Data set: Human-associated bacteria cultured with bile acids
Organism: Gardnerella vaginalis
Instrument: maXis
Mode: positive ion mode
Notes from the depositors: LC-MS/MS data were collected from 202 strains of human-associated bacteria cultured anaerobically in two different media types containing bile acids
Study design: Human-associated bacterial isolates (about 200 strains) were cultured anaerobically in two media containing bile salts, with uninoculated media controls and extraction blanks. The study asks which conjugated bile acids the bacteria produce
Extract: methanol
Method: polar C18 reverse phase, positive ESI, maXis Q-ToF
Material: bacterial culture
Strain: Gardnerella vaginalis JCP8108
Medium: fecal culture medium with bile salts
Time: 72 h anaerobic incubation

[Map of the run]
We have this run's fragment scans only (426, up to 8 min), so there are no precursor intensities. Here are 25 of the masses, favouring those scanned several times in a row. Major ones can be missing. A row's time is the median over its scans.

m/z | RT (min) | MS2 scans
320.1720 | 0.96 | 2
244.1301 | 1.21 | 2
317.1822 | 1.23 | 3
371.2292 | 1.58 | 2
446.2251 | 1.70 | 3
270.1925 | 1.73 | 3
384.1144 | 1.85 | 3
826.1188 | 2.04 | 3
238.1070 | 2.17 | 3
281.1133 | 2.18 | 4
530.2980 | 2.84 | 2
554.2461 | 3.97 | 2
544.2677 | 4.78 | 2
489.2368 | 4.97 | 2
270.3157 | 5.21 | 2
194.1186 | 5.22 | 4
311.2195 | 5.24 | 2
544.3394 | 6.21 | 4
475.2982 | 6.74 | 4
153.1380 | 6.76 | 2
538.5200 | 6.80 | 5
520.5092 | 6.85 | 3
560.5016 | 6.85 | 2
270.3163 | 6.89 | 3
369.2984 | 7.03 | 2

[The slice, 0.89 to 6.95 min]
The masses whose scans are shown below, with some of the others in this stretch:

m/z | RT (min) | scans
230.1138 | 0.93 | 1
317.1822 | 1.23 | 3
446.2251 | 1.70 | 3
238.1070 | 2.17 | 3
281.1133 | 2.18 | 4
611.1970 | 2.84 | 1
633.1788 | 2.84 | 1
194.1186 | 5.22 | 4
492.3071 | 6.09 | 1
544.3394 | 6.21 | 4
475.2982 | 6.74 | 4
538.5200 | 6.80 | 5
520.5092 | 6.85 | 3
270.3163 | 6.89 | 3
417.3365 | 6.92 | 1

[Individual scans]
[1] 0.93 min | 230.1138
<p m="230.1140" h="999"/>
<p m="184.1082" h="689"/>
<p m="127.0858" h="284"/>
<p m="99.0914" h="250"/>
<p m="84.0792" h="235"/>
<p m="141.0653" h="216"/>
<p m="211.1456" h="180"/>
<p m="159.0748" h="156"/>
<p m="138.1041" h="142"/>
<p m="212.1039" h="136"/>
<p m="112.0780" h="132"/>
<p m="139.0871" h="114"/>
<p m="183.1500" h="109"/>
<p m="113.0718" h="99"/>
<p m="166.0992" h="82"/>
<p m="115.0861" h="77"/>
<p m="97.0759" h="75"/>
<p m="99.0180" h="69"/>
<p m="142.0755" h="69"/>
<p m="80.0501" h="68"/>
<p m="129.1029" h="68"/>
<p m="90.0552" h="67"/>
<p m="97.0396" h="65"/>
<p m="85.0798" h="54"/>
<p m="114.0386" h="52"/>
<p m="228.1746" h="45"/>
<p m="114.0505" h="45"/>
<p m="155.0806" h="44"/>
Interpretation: Ion C9H16N3O4+, likely [M+H]+ of C9H15N3O4; structure open.
Chance of each structure for C9H15N3O4 [M+H]+: C=C(NC(=O)C(C)N)C(=O)NC(C)C(=O)O (in silico) (0.10); something else (0.90)
Annotated peaks: 230.1140: precursor; 212.1039: C9H14N3O3+ (loss of H2O); 184.1082: C8H14N3O2+ (loss of CH2O2); 155.0806: C7H11N2O2+ (loss of C2H5NO2); 141.0653: C6H9N2O2+ (loss of C3H7NO2); 139.0871: C7H11N2O+ (loss of C2H5NO3); 129.1029: C6H13N2O+ (loss of C3H3NO3); 127.0858: C6H11N2O+ (loss of C3H5NO3); 115.0861: C5H11N2O+ (loss of C4H5NO3); 113.0718: C5H9N2O+ (loss of C4H7NO3); 99.0914: C5H11N2+ (loss of C4H5NO4); 99.0180: C3H3N2O2+ (loss of C6H13NO2); 97.0759: C5H9N2+ (loss of C4H7NO4); 97.0396: C4H5N2O+ (loss of C5H11NO3); 90.0552: C3H8NO2+ (loss of C6H8N2O2); 80.0501: C5H6N+ (loss of C4H10N2O4)

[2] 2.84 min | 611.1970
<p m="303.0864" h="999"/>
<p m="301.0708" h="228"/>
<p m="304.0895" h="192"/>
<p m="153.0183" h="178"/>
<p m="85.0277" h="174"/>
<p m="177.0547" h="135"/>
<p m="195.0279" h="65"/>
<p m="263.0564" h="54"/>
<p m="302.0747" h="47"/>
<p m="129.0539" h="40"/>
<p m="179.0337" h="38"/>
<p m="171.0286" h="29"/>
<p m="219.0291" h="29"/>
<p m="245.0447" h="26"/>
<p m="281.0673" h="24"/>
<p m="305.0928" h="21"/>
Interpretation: Tentatively Hesperidin, COc1ccc(C2CC(=O)c3c(O)cc(OC4OC(COC5OC(C)C(O)C(O)C5O)C(O)C(O)C4O)cc3O2)cc1O or a related isomer (C28H34O15, [M+H]+).
Annotated peaks: 303.0864: C16H15O6+; 301.0708: C16H13O6+; 263.0564: C13H11O6+; 195.0279: C9H7O5+; 177.0547: C10H9O3+; 153.0183: C7H5O4+; 85.0277: C4H5O2+

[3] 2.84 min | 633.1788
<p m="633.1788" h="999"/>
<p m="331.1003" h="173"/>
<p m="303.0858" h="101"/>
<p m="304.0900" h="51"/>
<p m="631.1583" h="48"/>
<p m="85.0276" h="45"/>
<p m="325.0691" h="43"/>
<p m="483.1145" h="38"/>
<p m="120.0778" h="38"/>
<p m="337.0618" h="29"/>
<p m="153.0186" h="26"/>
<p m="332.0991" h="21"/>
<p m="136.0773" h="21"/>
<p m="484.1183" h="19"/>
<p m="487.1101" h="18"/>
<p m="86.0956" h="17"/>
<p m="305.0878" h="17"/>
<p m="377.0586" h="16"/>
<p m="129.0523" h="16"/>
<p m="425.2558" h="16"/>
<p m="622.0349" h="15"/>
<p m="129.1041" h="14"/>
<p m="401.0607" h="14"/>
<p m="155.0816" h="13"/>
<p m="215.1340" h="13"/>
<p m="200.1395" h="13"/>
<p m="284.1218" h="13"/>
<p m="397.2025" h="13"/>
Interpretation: Elutes with scan 2, and together they fit one molecule, C28H34O15, as [M+H]+ there and [M+Na]+ here. So this ion is probably C28H34NaO15+.
Chance of each structure for C28H34O15 [M+Na]+: Hesperidin, COc1ccc(C2CC(=O)c3c(O)cc(OC4OC(COC5OC(C)C(O)C(O)C5O)C(O)C(O)C4O)cc3O2)cc1O (0.08); Neohesperidin, COc1ccc(C2CC(=O)c3c(O)cc(OC4OC(CO)C(O)C(O)C4OC4OC(C)C(O)C(O)C4O)cc3O2)cc1O (0.05); something else (0.87)
Annotated peaks: 633.1788: precursor; 487.1101: C20H23O14+ (loss of C8H11NaO); 483.1145: C21H23O13+ (loss of C7H11NaO2); 397.2025: C24H29O5+; 303.0858: C16H15O6+; 153.0186: C7H5O4+; 129.0523: C4H10NaO3+; 85.0276: C4H5O2+

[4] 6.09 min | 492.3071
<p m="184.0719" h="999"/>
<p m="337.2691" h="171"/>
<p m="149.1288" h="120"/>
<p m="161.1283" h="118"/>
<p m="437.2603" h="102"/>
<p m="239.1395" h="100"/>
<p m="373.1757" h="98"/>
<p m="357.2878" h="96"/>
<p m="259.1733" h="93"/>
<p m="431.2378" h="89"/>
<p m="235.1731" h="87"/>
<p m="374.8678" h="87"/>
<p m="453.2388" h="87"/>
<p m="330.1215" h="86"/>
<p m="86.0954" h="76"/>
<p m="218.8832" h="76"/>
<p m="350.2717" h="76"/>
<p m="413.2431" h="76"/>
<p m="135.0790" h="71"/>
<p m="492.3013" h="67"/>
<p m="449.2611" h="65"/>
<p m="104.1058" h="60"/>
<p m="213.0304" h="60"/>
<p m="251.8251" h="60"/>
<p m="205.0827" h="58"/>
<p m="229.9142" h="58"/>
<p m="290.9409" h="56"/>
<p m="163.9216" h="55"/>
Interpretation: LPC 16:2, C24H46NO7P, [M+H]+; lysophosphatidylcholine by its class-specific fragments.
Annotated peaks: 413.2431: C22H38O5P+; 239.1395: C10H24O4P+; 213.0304: C9H10O4P+

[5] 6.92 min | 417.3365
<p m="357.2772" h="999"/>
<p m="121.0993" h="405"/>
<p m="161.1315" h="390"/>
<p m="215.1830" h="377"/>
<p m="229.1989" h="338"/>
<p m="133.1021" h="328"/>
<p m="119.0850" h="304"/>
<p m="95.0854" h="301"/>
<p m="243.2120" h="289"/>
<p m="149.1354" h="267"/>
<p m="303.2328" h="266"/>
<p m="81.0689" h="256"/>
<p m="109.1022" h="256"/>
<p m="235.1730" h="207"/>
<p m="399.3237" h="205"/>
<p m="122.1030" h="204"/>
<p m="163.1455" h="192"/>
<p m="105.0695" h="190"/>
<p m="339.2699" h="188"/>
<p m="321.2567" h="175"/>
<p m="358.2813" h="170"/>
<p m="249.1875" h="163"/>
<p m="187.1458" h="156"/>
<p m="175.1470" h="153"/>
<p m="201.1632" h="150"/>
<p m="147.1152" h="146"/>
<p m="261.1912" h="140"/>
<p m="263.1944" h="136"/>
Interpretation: Composition C27H45O3+; not identified further.
Annotated peaks: 399.3237: C27H43O2+ (loss of H2O); 357.2772: C24H37O2+ (loss of C3H8O); 339.2699: C24H35O+; 321.2567: C24H33+; 303.2328: C20H31O2+ (loss of C7H14O); 243.2120: C18H27+ (loss of C9H18O3); 201.1632: C15H21+; 161.1315: C12H17+; 133.1021: C10H13+; 119.0850: C9H11+; 105.0695: C8H9+; 95.0854: C7H11+; 81.0689: C6H9+

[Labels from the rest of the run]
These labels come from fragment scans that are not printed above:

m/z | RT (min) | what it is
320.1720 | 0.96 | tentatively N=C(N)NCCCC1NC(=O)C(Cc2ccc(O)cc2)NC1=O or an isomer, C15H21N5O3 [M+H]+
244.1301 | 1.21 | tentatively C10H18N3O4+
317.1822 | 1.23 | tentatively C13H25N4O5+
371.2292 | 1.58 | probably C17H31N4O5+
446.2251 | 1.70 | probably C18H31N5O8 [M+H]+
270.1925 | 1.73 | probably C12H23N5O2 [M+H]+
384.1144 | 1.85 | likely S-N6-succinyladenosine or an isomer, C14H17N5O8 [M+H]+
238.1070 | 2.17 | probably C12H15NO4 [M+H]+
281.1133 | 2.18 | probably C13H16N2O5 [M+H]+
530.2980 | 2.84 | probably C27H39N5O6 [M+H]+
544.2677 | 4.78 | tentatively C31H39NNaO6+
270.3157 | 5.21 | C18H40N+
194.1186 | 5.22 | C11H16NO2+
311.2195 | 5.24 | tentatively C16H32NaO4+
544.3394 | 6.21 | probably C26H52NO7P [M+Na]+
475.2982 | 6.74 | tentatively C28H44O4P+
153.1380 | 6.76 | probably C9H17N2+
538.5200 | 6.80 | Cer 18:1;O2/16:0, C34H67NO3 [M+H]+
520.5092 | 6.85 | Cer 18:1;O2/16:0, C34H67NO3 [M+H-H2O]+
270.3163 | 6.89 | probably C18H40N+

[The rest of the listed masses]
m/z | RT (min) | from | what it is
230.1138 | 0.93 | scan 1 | probably C9H15N3O4 [M+H]+
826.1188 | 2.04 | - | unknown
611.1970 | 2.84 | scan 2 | tentatively Hesperidin or an isomer, C28H34O15 [M+H]+
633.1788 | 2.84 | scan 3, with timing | probably [M+Na]+ of the molecule that gives 611.1970 (tentatively Hesperidin or an isomer)
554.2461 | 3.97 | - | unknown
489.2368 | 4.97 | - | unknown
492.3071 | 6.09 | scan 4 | LPC 16:2, C24H46NO7P [M+H]+
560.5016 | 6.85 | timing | probably [M+Na]+ of the molecule that gives 538.5200 (Cer 18:1;O2/16:0)
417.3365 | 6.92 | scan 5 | C27H45O3+
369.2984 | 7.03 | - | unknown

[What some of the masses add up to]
- At 2.84 min, 2 masses probably come from one molecule, tentatively Hesperidin or an isomer (C28H34O15): 611.1970 [M+H]+ and 633.1788 [M+Na]+.
- At 6.80 min, 2 masses probably come from one molecule, Cer 18:1;O2/16:0 (C34H67NO3): 538.5200 [M+H]+ and 560.5016 [M+Na]+.